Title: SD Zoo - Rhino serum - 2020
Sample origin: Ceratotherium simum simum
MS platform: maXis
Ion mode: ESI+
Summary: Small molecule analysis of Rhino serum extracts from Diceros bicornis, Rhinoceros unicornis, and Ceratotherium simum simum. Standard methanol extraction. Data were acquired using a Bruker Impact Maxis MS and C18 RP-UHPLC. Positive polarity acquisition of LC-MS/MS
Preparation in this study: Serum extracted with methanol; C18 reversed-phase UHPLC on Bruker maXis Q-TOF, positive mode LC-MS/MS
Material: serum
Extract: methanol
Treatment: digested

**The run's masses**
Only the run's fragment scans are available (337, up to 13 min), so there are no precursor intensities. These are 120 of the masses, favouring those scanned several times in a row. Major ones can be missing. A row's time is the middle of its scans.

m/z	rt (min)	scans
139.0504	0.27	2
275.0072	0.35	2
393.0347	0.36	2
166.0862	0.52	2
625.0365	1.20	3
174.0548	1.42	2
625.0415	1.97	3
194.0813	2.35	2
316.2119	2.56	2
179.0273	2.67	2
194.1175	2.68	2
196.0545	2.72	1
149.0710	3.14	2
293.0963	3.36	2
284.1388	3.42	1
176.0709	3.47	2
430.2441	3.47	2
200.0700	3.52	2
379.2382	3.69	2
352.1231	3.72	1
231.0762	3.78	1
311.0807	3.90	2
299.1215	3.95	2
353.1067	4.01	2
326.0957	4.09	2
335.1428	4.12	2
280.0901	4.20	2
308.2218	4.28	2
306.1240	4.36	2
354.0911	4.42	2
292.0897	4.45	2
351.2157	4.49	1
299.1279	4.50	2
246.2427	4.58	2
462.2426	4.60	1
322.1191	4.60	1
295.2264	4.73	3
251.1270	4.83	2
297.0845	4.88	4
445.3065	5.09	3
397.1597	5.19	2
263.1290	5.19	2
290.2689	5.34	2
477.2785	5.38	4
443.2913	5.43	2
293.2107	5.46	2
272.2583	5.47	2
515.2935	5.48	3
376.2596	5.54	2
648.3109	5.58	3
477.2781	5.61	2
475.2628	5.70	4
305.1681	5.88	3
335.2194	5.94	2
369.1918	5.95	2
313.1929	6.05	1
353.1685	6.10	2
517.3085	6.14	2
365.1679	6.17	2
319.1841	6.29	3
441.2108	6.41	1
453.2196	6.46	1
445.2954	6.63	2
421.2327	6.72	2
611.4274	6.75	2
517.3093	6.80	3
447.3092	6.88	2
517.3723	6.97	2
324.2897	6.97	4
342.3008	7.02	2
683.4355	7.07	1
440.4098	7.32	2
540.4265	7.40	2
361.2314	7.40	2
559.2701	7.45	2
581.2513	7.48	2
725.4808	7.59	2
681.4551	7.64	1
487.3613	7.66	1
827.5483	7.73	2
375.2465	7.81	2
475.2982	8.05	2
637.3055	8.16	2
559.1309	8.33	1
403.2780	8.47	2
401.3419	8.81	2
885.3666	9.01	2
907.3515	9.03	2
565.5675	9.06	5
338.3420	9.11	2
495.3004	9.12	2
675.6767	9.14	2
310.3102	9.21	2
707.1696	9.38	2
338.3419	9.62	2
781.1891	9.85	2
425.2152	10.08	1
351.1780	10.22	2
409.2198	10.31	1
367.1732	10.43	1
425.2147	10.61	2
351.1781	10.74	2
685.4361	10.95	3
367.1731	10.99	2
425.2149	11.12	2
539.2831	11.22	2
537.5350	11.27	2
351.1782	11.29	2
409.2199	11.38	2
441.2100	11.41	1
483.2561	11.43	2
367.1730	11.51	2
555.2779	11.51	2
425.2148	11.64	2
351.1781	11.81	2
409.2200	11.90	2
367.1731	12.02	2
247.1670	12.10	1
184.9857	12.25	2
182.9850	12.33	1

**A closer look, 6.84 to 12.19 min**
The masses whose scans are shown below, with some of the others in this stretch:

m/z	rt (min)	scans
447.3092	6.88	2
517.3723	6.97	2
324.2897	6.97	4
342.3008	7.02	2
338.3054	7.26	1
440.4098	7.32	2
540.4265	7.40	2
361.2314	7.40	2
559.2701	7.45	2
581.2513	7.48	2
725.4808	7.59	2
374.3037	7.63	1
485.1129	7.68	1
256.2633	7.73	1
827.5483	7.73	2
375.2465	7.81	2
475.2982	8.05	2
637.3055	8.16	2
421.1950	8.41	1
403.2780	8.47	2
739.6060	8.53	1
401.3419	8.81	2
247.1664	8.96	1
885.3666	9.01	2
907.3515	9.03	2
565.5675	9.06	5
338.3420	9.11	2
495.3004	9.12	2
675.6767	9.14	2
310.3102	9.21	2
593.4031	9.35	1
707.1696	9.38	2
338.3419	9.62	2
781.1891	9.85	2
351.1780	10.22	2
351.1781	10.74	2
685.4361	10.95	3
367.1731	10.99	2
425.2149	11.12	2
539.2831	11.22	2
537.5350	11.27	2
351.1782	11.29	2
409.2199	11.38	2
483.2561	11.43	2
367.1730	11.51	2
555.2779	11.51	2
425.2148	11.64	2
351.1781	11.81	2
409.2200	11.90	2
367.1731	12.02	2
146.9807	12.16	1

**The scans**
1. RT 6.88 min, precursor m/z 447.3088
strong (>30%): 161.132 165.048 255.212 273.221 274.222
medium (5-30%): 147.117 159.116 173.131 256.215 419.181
Ion C27H43O5+, likely [M+H]+ of C27H42O5; structure open. A better scan would help confirm this. (p = 0.73).
Peak assignments: 147.117 = C11H15+ | 159.116 = C12H15+ | 161.132 = C12H17+ | 255.212 = C19H27+ (C8H16O5 lost) | 273.221 = C19H29O+ (C8H14O4 lost)
Structure candidates for C27H42O5 [M+H]+, most likely first: CC1COC2(OC3CC4C5CCC6CC(O)CCC6(C)C5CCC4(C)C3C2C)C(O)C1=O 0.07 | CC1C2C(CC3C4CCC5CC(O)CCC5(C)C4CCC32C)OC12CCC(C(=O)O)CO2 (in silico) 0.05 | other 0.88

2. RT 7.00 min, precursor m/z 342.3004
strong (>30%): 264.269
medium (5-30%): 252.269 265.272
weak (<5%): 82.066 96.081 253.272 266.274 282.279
Probably Cer 20:1;O2, C20H39NO3, as [M+H]+. (p = 0.78).
Peak assignments: 252.269 = C17H34N+ (C3H6O3 lost) | 264.269 = C18H34N+ (C2H6O3 lost)

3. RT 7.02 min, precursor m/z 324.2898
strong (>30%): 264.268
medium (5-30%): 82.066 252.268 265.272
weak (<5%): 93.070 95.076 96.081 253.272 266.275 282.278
Probably Cer 20:1;O2, C20H39NO3, as [M+H-H2O]+. (p = 0.74).
Peak assignments: 82.066 = C5H8N+ | 252.268 = C17H34N+ (C3H4O2 lost) | 264.268 = C18H34N+ (C2H4O2 lost)

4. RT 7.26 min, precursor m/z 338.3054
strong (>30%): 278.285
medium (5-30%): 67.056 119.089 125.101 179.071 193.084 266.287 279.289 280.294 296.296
Precursor loses C2H4O2 to 278.285. Ranked ion formulas (unconfirmed): C21H40NO2+ 0.43.

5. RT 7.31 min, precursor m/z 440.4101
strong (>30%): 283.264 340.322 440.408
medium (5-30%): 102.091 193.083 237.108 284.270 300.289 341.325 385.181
Ion C27H54NO3+, likely [M+H]+ of C27H53NO3; structure open. A better scan would help confirm this. (p = 0.91).
Peak assignments: 102.091 = C5H12NO+ | 283.264 = C18H35O2+ (C9H19NO lost) | 340.322 = C21H42NO2+ (C6H12O lost) | 440.408 = C27H54NO3+ precursor
Structure candidates for C27H53NO3 [M+H]+, most likely first: CCCCCCCCCCCCCCCC(=O)OCCN1C(C)(C)CC(O)CC1(C)C (in silico) 0.18 | other 0.82

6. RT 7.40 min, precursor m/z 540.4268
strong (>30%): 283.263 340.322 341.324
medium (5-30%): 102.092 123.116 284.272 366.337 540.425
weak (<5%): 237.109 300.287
Ion C31H58NO6+, likely [M+H]+ of C31H57NO6; structure open. (p = 0.80). Likely class: Fatty Acyls.
Peak assignments: 102.092 = C5H12NO+ | 123.116 = C9H15+ | 283.263 = C18H35O2+ | 340.322 = C21H42NO2+ | 366.337 = C23H44NO2+ (C8H14O4 lost) | 540.425 = C31H58NO6+ precursor
Structure candidates for C31H57NO6 [M+H]+, most likely first: CCCCCCCCCCCCCCCC(=O)OCCN1C(C)(C)CC(OC(=O)CCC(=O)O)CC1(C)C (in silico) 0.23 | other 0.77

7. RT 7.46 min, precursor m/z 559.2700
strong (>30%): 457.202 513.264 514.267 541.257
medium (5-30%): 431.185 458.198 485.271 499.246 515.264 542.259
Tentative composition C34H39O7+. (p = 0.53).
Peak assignments: 431.185 = C27H27O5+ (C7H12O2 lost) | 457.202 = C29H29O5+ (C5H10O2 lost) | 485.271 = C32H37O4+ (C2H2O3 lost) | 513.264 = C33H37O5+ (CH2O2 lost) | 541.257 = C34H37O6+ (H2O lost)
Structure candidates for C34H38O7 [M+H]+, most likely first: CC1(C)CCCC2(C)C3=CC(=O)C(=O)C(=C4C(=O)C5C(C)(C)CCCC5(C)c5cc(O)c(O)cc54)C3=C(O)C(O)=C12 0.22 | CC(=O)C1=C(O)C2(O)C(=O)C3=C(O)c4c(O)ccc(-c5ccc(C(C)C)cc5)c4CC3(C)CC2(C)C(C(C)C)C1=O 0.06 | other 0.72

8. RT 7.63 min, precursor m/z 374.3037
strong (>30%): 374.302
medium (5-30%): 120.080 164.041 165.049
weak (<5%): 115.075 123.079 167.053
Ion formula C22H41NNaO2+; adduct and structure open. Another ion of the same compound would help confirm this.

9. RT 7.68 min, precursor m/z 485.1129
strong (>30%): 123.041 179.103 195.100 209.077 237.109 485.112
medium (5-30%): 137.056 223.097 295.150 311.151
Tentative composition C23H21F3N2NaO3S+. Another ion of the same compound would help confirm this. (p = 0.72)

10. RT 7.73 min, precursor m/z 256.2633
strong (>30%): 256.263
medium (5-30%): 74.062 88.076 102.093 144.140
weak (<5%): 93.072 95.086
Ion C16H34NO+, likely [M+H]+ of C16H33NO; structure open.

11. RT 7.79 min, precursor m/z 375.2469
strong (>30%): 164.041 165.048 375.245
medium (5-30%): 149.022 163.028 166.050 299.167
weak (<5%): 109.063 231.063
Ranked ion formulas (unconfirmed): C22H35N2OS+ 0.49.

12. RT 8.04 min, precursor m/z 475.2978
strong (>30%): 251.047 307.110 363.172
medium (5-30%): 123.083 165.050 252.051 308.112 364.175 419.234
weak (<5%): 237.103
Ion C28H44O4P+, likely [M+H]+ of C28H43O4P; structure open. (p = 0.90). Likely class: Organic phosphoric acids and derivatives.
Peak assignments: 251.047 = C12H12O4P+ | 307.110 = C16H20O4P+ (C12H24 lost) | 363.172 = C20H28O4P+ (C8H16 lost) | 419.234 = C24H36O4P+ (C4H8 lost)

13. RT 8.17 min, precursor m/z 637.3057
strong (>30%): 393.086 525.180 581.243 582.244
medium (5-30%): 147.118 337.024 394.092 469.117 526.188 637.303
Tentative composition C33H51O8P2+. (p = 0.58).
Peak assignments: 337.024 = C11H15O8P2+ | 393.086 = C15H23O8P2+ | 469.117 = C21H27O8P2+ (C12H24 lost) | 525.180 = C25H35O8P2+ (C8H16 lost) | 526.188 = C25H36O8P2+• | 581.243 = C29H43O8P2+ (C4H8 lost) | 637.303 = C33H51O8P2+ precursor
Structure candidates for C33H50O8P2 [M+H]+, most likely first: CC(C)(C)c1ccc(OP2(=O)OCC3(CO2)COP(=O)(Oc2ccc(C(C)(C)C)cc2C(C)(C)C)OC3)c(C(C)(C)C)c1 0.47 | other 0.53

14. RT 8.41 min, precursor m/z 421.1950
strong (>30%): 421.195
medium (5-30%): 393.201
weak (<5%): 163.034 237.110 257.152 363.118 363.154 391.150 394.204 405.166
Precursor loses CO to 393.201.

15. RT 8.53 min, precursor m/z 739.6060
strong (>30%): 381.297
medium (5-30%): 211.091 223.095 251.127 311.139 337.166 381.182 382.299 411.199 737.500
Ion formula C42H84NaO8+; adduct and structure open. A better scan would help confirm this. (p = 0.94).
Peak assignments: 381.297 = C21H42NaO4+

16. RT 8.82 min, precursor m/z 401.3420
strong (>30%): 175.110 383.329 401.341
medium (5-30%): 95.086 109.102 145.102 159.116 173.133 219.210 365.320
Ion formula C27H45O2+; adduct and structure open. A better scan would help confirm this.

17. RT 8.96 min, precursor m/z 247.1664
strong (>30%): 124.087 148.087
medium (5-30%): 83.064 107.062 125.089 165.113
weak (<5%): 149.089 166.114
Tentative composition C12H19N6+. (p = 0.74).
Peak assignments: 124.087 = C6H10N3+ (C6H9N3 lost) | 148.087 = C8H10N3+ (C4H9N3 lost) | 165.113 = C8H13N4+ (C4H6N2 lost)

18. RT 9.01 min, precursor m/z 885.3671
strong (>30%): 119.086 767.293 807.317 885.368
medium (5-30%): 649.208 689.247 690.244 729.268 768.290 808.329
Tentatively CC(C)(c1ccccc1)c1ccc(OP2(=O)OCC3(CO2)COP(=O)(Oc2ccc(C(C)(C)c4ccccc4)cc2C(C)(C)c2ccccc2)OC3)c(C(C)(C)c2ccccc2)c1 (C53H58O8P2, [M+H]+). (p = 0.54).
Peak assignments: 119.086 = C9H11+ | 649.208 = C42H35O3P2+ | 689.247 = C45H38O5P+ | 690.244 = C45H40O3P2+• | 808.329 = C47H54O8P2+• | 885.368 = C53H59O8P2+ precursor
Structure candidates for C53H58O8P2 [M+H]+, most likely first: CC(C)(c1ccccc1)c1ccc(OP2(=O)OCC3(CO2)COP(=O)(Oc2ccc(C(C)(C)c4ccccc4)cc2C(C)(C)c2ccccc2)OC3)c(C(C)(C)c2ccccc2)c1 0.54 | other 0.46

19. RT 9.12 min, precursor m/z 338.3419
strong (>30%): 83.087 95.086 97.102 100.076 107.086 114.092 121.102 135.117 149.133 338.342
Ion C22H44NO+, likely [M+H]+ of C22H43NO; structure open. (p = 0.97). Likely class: Fatty Acyls.
Peak assignments: 83.087 = C6H11+ | 95.086 = C7H11+ | 97.102 = C7H13+ | 100.076 = C5H10NO+ | 107.086 = C8H11+ | 114.092 = C6H12NO+ | 121.102 = C9H13+ | 135.117 = C10H15+ | 149.133 = C11H17+ | 338.342 = C22H44NO+ precursor

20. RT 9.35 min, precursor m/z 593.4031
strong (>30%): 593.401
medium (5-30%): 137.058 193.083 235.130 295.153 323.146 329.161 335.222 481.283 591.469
Tentative composition C32H58NaO8+.

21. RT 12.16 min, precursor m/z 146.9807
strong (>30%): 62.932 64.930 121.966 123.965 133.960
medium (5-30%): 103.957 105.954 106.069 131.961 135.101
Likely inorganic or metal-containing ion. (p = 0.80)

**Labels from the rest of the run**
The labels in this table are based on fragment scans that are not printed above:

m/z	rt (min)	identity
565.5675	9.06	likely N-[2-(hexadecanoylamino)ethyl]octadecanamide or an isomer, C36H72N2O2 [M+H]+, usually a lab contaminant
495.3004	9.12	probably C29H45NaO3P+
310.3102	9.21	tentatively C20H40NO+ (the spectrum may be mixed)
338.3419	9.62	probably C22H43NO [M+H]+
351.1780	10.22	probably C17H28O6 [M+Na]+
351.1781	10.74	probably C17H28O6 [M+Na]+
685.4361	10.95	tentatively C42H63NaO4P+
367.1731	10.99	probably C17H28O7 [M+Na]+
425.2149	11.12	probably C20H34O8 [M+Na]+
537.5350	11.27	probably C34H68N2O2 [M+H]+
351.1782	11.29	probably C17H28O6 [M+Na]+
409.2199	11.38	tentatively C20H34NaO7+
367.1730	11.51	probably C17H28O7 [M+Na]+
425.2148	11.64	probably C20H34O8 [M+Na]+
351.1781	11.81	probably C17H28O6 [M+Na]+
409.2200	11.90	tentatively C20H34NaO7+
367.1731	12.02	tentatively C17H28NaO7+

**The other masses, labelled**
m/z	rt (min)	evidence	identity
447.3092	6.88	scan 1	probably C27H42O5 [M+H]+
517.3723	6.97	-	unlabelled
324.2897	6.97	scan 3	likely Cer 20:1;O2, C20H39NO3 [M+H-H2O]+
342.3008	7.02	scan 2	likely Cer 20:1;O2, C20H39NO3 [M+H]+
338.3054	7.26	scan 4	unlabelled
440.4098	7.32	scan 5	probably C27H53NO3 [M+H]+
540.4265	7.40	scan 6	probably C31H57NO6 [M+H]+
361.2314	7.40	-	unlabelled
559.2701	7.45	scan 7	tentatively C34H39O7+
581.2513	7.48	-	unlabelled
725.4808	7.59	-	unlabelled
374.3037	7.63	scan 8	probably C22H41NNaO2+
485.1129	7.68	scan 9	tentatively C23H21F3N2NaO3S+
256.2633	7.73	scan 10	probably C16H33NO [M+H]+
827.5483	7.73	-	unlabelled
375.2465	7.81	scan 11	unlabelled
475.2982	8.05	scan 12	probably C28H43O4P [M+H]+
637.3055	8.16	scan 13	tentatively C33H51O8P2+
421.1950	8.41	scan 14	unlabelled
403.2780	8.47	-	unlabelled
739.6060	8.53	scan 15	probably C42H84NaO8+
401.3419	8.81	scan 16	probably C27H45O2+
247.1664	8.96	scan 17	tentatively C12H19N6+
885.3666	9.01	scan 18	tentatively CC(C)(c1ccccc1)c1ccc(OP2(=O)OCC3(CO2)COP(=O)(Oc2ccc(C(C)(C)c4ccccc4)cc2C(C)(C)c2ccccc2)OC3)c(C(C)(C)c2ccccc2)c1, C53H58O8P2 [M+H]+, usually a lab contaminant
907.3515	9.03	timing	probably [M+Na]+ of the molecule that gives 885.3666 (C53H58O8P2), usually a lab contaminant
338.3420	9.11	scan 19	probably C22H43NO [M+H]+
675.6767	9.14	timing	probably [2M+H]+ of the molecule that gives 338.3420 (C22H43NO)
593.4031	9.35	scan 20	tentatively C32H58NaO8+
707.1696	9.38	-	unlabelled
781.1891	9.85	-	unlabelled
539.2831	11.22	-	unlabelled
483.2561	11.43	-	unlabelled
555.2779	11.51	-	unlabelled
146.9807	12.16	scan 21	probably an inorganic or metal-containing ion

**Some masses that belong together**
- At 9.01 min, 2 masses probably come from one molecule, tentatively CC(C)(c1ccccc1)c1ccc(OP2(=O)OCC3(CO2)COP(=O)(Oc2ccc(C(C)(C)c4ccccc4)cc2C(C)(C)c2ccccc2)OC3)c(C(C)(C)c2ccccc2)c1 (C53H58O8P2), usually a lab contaminant: 885.3666 [M+H]+ and 907.3515 [M+Na]+.
- At 9.11 min, 2 masses probably come from one molecule, C22H43NO: 338.3420 [M+H]+ and 675.6767 [2M+H]+.